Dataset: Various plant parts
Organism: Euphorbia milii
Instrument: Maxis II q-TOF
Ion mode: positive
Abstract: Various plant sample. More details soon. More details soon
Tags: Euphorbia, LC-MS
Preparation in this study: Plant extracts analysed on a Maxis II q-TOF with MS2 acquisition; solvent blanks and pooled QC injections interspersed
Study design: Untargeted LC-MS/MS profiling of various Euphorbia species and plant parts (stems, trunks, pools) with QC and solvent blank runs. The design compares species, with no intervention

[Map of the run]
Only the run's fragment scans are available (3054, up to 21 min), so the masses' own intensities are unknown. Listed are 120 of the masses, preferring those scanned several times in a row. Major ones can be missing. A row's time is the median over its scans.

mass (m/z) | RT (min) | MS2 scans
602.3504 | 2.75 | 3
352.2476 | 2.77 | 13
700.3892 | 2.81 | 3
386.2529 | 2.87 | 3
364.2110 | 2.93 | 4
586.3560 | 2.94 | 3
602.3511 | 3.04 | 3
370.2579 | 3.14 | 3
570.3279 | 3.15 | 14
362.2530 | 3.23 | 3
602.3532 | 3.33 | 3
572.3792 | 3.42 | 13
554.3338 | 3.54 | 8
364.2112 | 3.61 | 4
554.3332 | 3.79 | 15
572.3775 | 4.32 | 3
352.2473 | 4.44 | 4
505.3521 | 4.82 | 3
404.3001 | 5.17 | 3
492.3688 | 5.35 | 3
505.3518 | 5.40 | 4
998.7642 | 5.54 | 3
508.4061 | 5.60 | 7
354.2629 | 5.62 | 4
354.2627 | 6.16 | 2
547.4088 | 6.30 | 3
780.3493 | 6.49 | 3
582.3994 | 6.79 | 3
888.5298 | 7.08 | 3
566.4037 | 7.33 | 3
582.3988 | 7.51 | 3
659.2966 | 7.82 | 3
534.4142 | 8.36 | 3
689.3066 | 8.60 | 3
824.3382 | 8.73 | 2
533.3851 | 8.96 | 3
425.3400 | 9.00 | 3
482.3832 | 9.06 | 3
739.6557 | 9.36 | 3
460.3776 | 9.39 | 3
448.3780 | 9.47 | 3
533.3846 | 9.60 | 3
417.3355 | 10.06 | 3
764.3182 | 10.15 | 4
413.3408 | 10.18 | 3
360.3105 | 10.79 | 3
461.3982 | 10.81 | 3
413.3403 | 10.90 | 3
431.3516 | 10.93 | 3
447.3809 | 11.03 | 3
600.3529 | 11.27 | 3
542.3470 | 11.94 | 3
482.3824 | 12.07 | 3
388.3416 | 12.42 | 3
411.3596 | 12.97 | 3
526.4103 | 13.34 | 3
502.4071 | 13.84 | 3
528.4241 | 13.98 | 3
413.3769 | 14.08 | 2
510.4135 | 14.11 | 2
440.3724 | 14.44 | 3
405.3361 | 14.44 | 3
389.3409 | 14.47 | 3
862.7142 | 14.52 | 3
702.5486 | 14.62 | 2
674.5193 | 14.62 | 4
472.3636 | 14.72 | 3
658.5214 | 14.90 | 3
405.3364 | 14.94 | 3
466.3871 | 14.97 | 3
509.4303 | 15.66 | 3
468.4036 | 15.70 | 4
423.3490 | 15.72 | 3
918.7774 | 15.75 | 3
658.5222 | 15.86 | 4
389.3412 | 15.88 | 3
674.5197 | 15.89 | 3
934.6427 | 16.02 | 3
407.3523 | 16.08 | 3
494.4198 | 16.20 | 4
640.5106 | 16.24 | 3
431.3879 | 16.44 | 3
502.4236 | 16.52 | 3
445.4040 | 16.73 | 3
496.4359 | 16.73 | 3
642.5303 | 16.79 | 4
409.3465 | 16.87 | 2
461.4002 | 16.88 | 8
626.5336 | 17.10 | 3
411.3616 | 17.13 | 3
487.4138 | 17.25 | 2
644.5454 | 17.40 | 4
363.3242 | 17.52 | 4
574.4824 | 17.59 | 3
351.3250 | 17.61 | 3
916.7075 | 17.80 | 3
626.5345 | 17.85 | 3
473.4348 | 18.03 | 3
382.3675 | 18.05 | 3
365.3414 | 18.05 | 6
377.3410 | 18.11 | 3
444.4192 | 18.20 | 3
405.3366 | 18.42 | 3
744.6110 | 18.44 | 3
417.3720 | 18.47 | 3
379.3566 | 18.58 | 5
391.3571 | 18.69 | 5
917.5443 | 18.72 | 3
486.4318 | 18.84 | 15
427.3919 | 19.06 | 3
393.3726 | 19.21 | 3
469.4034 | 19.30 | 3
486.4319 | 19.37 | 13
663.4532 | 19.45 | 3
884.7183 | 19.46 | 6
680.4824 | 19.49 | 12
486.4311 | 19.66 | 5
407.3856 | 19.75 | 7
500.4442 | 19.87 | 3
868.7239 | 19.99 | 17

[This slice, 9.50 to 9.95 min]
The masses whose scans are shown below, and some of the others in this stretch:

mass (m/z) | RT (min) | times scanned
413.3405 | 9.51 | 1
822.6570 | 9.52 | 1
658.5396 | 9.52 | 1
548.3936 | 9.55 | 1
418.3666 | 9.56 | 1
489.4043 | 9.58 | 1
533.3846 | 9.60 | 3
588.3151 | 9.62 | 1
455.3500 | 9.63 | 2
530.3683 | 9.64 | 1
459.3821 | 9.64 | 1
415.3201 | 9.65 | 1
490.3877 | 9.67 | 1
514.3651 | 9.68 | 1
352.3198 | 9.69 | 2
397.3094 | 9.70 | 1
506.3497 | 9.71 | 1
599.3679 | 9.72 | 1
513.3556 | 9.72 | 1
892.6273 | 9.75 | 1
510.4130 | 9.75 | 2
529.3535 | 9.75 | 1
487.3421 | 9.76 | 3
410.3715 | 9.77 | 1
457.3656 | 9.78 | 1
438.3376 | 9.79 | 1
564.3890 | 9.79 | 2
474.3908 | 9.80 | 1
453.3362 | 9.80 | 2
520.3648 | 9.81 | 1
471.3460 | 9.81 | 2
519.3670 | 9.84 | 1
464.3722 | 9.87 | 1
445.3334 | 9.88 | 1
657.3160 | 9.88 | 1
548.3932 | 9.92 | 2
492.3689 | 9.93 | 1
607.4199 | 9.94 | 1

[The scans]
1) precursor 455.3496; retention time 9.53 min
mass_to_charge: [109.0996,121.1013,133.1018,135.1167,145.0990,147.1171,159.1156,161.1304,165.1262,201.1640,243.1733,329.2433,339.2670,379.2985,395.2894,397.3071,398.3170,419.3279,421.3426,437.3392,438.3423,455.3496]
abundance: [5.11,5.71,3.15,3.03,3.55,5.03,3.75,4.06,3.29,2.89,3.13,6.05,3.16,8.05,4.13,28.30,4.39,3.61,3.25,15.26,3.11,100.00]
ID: Composition C30H47O3+; not identified further. Confidence 1.00.

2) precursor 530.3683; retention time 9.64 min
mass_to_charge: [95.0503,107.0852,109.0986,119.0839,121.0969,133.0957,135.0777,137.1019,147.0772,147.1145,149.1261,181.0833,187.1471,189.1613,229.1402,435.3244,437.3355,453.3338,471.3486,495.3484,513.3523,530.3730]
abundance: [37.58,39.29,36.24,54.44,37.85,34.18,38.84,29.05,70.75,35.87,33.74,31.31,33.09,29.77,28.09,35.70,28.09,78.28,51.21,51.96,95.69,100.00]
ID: Tentative composition C28H52NO8+. The call may need more than this one scan.

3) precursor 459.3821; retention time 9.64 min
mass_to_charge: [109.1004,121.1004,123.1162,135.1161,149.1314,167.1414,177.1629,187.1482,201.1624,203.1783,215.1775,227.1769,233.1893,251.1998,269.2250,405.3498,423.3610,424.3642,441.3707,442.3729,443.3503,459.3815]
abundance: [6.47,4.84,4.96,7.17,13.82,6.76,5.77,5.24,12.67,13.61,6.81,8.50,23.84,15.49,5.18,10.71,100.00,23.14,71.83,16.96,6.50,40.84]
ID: Ion C30H51O3+, likely [M+H]+ of C30H50O3; structure open. Confidence 0.98.

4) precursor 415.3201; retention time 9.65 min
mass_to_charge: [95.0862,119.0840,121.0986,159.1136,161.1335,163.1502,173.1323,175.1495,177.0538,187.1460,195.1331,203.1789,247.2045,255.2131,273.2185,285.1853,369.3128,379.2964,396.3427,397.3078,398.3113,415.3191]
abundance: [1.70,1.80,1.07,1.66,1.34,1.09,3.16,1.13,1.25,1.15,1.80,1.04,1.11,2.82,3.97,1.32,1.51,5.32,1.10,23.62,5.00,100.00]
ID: Ion C27H43O3+, likely [M+H]+ of C27H42O3; structure open. Confidence 0.81.

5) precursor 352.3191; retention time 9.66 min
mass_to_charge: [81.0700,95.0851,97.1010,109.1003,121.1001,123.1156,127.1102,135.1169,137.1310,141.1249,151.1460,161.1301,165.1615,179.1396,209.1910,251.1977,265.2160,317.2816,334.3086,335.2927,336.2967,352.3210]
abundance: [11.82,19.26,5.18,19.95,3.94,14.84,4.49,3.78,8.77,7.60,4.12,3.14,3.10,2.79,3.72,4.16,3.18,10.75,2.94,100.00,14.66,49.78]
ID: Composition C22H42NO2+; not identified further. Confidence 0.99.

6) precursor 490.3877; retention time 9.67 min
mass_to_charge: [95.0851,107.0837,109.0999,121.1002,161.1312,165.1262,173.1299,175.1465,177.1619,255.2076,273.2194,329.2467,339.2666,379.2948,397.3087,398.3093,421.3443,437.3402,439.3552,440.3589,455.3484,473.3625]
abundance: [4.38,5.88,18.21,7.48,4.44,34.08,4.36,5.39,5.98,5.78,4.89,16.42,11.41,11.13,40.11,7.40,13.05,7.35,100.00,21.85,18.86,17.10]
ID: Mass differences fit NH3 to 473.3625, H2O + NH3 to 455.3484. Ion C30H52NO4+, likely [M+NH4]+ of C30H48O4; structure open. Confidence 0.91.

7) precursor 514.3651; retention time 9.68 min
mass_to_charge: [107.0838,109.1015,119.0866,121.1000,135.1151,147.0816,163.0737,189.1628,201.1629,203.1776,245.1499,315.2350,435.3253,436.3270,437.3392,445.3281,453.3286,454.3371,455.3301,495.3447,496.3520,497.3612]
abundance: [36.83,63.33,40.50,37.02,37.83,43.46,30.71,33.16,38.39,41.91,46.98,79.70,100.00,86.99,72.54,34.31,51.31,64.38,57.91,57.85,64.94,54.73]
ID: Mass differences fit H2O to 496.3520. Small ions: 109.1015 C8H13+. Ranked ion formulas (unconfirmed): C30H48N3O4+ 0.16.

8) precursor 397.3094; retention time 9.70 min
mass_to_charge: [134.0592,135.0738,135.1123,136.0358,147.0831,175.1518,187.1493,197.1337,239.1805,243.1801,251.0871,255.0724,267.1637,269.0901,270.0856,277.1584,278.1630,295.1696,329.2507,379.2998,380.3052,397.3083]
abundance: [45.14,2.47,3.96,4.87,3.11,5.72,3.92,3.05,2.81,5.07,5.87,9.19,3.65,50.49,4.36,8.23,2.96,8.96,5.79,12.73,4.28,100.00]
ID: Mass differences fit H2O to 379.2998. Tentative composition C27H41O2+. A better scan would help confirm this.

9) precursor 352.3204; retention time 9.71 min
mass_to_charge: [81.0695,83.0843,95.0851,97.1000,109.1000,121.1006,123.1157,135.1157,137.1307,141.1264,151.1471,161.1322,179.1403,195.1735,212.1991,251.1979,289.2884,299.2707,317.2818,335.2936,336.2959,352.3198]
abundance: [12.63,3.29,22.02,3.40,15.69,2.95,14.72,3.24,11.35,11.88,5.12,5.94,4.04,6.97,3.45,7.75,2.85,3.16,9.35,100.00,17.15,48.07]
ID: Composition C22H42NO2+; not identified further. Confidence 0.99.

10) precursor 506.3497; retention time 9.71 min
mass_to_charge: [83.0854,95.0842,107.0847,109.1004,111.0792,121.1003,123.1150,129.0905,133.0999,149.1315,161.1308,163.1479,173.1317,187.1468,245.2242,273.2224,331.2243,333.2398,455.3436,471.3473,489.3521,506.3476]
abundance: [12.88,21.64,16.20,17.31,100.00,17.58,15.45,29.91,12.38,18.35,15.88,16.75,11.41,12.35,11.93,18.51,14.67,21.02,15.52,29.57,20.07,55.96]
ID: Small ions: 83.0854 C6H11+. Ranked ion formulas (unconfirmed): C29H48NO6+ 0.50.

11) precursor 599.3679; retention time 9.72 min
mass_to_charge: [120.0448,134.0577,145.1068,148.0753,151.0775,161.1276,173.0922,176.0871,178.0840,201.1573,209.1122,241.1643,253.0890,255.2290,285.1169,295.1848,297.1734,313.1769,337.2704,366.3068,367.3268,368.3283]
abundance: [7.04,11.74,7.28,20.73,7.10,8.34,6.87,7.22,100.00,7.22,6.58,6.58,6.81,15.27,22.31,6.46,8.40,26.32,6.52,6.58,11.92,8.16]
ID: No confident match or formula.

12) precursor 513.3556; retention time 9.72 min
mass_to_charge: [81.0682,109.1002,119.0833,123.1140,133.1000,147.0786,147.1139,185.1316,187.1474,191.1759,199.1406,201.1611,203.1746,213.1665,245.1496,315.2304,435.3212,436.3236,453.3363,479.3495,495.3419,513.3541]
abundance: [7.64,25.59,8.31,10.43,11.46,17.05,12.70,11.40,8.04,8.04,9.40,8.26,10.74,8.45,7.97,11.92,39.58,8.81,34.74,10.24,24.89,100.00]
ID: Mass differences fit H2O to 495.3419, C2H4O2 to 453.3363. Tentative composition C30H50NaO5+. Another ion of the same compound would help confirm this. Confidence 0.59.

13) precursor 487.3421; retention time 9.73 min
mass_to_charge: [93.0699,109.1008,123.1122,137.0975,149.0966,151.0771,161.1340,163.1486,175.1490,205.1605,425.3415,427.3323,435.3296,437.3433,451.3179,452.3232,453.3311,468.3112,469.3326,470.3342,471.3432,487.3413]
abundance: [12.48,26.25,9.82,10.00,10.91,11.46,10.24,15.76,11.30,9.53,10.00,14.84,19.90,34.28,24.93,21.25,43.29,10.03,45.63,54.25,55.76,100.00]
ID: Mass differences fit H2O to 469.3326, 2 H2O to 451.3179. Composition C30H47O5+; not identified further. Confidence 0.91.

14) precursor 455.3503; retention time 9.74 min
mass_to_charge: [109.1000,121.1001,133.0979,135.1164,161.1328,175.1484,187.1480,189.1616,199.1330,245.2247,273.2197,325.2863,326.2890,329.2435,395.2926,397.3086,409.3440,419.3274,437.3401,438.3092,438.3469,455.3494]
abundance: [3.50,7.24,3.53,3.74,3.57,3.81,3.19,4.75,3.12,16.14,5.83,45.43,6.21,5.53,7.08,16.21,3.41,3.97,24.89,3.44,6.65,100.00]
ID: Mass differences fit H2O to 437.3401. Composition C30H47O3+; not identified further. A better scan would help confirm this. Confidence 0.94.

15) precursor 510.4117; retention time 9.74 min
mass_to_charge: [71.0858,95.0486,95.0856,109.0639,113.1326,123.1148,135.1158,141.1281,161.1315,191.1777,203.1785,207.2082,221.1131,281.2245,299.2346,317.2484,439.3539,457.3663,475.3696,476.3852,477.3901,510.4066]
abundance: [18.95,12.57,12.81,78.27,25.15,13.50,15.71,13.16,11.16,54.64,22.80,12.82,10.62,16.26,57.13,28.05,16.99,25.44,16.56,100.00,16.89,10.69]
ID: Ion C30H56NO5+, likely [M+NH4]+ of C30H52O5; structure open. Confidence 0.81.

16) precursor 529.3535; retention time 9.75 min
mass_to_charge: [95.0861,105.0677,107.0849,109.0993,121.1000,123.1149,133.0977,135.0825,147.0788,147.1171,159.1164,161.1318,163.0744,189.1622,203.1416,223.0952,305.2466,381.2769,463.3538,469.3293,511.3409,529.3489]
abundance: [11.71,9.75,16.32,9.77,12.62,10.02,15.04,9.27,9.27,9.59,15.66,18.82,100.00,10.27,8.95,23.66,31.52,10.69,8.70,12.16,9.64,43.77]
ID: Mass differences fit C2H4O2 to 469.3293. Tentative composition C32H49O6+. Confidence 0.59.

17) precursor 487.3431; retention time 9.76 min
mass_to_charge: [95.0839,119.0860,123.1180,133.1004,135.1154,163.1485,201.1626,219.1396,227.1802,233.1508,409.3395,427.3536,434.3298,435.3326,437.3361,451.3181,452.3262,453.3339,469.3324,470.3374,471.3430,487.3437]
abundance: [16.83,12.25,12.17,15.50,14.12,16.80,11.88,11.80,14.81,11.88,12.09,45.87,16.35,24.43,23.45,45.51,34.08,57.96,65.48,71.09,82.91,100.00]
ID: Mass differences fit H2O to 469.3324, 2 H2O to 451.3181. Tentative composition C30H47O5+. Confidence 0.87.
Candidates for C30H46O5 [M+H]+, with the chance of each:
Quillaic acid, CC1(C)CCC2(C(=O)O)C(O)CC3(C)C(=CCC4C5(C)CCC(O)C(C)(C=O)C5CCC43C)C2C1 (0.06)
actinidic acid, C=C1CCC2(C(=O)O)CCC3(C)C(=CCC4C5(C)CC(O)C(O)C(C)(CO)C5CCC43C)C2C1C (0.04)
not listed (0.90)

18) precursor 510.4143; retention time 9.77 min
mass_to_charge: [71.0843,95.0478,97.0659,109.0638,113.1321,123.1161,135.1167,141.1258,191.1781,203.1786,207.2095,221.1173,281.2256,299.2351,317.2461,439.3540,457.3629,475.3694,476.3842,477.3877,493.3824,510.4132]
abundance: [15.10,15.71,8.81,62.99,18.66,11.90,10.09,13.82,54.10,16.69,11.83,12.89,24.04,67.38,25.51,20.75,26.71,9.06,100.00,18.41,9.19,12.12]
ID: Ion C30H56NO5+, likely [M+NH4]+ of C30H52O5; structure open. Confidence 0.81.

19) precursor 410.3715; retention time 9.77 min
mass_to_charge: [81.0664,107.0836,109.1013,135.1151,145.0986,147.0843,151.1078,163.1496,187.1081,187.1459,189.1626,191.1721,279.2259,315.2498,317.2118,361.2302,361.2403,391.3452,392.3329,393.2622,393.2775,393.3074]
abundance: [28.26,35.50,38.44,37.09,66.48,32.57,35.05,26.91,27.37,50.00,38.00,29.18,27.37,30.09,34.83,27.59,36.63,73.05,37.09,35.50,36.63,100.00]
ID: Small ions: 163.1496 C12H19+.

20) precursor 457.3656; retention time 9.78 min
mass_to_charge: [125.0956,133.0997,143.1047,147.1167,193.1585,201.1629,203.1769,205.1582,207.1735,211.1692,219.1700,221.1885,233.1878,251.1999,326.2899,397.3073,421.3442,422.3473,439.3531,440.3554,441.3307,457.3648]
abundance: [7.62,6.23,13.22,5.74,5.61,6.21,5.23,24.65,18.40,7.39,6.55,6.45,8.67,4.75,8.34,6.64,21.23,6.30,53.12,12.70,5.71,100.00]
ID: Mass differences fit H2O to 439.3531, 2 H2O to 421.3442. Ion C30H49O3+, likely [M+H]+ of C30H48O3; structure open. Confidence 0.77.

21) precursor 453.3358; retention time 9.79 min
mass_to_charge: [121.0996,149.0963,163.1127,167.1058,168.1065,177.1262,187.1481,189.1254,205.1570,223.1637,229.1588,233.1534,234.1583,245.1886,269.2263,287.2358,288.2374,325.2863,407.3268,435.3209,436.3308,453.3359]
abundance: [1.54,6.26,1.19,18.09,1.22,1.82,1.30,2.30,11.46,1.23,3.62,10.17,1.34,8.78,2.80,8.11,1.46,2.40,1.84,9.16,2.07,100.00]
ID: Mass differences fit H2O to 435.3209, CH2O2 to 407.3268. Ion C30H45O3+, likely [M+H]+ of C30H44O3; structure open. Confidence 0.84.

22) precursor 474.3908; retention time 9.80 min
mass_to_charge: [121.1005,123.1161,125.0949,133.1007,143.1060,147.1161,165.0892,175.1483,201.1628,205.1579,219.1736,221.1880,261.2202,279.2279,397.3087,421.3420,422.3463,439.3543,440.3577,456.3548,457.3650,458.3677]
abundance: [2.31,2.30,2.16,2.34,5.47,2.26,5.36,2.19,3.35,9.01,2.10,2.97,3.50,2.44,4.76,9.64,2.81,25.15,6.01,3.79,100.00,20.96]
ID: Composition C30H52NO3+; not identified further. Confidence 1.00.

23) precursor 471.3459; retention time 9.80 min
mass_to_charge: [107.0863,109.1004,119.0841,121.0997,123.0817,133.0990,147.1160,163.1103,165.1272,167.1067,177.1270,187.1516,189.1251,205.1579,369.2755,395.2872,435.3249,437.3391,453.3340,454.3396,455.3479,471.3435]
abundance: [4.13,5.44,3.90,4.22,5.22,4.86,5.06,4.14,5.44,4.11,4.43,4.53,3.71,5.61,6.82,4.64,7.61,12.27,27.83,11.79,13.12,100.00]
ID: Composition C30H47O4+; not identified further. Confidence 0.97.

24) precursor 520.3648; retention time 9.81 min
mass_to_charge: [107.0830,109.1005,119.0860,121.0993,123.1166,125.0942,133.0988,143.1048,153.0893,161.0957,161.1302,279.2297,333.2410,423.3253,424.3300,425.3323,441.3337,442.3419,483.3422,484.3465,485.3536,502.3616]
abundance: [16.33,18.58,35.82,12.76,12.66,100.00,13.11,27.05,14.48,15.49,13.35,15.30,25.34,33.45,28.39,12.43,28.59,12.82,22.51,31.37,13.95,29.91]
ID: Mass differences fit 2 H2O to 484.3465. Tentative composition C30H50NO6+. Another ion of the same compound would help confirm this. Confidence 0.80.

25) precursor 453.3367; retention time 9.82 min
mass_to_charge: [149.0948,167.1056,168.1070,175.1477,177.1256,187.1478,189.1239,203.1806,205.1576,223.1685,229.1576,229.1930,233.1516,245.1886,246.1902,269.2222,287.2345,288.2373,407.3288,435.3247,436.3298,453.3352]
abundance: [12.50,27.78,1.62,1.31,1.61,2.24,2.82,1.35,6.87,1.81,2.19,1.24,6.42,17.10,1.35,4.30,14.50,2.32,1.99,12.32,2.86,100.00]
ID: Mass differences fit H2O to 435.3247. Ion C30H45O3+, likely [M+H]+ of C30H44O3; structure open. Confidence 0.85.

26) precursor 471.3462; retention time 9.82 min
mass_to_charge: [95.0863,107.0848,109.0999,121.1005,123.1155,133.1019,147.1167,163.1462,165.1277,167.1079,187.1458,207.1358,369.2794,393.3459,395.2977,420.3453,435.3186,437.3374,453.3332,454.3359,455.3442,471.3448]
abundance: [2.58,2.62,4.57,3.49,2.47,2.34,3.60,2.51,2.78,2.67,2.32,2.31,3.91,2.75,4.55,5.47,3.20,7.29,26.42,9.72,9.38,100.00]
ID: Mass differences fit H2O to 453.3332. Ion C30H47O4+, likely [M+H]+ of C30H46O4; structure open. Confidence 0.76.

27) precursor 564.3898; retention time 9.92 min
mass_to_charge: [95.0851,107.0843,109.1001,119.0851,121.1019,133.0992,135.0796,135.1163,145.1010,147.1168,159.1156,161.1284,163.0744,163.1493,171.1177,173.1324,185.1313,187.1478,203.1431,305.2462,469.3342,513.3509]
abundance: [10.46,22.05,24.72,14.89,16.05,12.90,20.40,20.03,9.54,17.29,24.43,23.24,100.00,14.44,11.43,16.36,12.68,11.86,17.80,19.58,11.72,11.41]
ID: Ion C32H54NO7+, likely [M+NH4]+ of C32H50O7; structure open. Confidence 0.82.

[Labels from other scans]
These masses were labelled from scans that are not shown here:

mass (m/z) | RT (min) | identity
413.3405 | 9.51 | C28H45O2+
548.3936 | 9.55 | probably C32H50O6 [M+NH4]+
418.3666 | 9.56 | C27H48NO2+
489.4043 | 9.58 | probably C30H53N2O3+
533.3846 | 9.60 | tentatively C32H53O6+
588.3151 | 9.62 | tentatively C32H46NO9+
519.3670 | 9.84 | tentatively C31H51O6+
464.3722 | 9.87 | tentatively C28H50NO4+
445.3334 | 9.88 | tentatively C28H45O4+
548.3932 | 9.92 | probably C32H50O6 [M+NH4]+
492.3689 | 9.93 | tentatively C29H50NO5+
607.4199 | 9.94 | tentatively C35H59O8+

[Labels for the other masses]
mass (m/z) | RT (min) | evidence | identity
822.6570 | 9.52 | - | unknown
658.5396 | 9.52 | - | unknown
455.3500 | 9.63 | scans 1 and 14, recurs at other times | C30H47O3+ (perhaps background, or a peak's tail)
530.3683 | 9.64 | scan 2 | tentatively C28H52NO8+
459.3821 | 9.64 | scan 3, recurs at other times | probably C30H50O3 [M+H]+ (perhaps background, or a peak's tail)
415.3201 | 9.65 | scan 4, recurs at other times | probably C27H42O3 [M+H]+ (perhaps background, or a peak's tail)
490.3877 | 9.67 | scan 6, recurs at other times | probably C30H48O4 [M+NH4]+ (perhaps background, or a peak's tail)
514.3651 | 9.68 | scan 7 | unknown
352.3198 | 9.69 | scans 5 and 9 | C22H42NO2+
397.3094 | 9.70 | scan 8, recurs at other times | tentatively C27H41O2+ (perhaps background, or a peak's tail)
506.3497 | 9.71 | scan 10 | unknown
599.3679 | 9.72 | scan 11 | unknown
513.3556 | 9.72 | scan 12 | tentatively C30H50NaO5+
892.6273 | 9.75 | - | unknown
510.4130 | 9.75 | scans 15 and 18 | probably C30H52O5 [M+NH4]+
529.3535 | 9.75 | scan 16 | tentatively C32H49O6+
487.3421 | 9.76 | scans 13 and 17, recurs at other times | C30H47O5+ (perhaps background, or a peak's tail)
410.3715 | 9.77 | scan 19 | unknown
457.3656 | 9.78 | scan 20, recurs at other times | probably C30H48O3 [M+H]+ (perhaps background, or a peak's tail)
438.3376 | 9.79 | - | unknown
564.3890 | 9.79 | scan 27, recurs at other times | probably C32H50O7 [M+NH4]+ (perhaps background, or a peak's tail)
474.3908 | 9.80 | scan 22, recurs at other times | C30H52NO3+ (perhaps background, or a peak's tail)
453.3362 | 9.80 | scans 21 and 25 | probably C30H44O3 [M+H]+
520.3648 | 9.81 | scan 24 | tentatively C30H50NO6+
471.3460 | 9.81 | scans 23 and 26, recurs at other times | probably C30H46O4 [M+H]+ (perhaps background, or a peak's tail)
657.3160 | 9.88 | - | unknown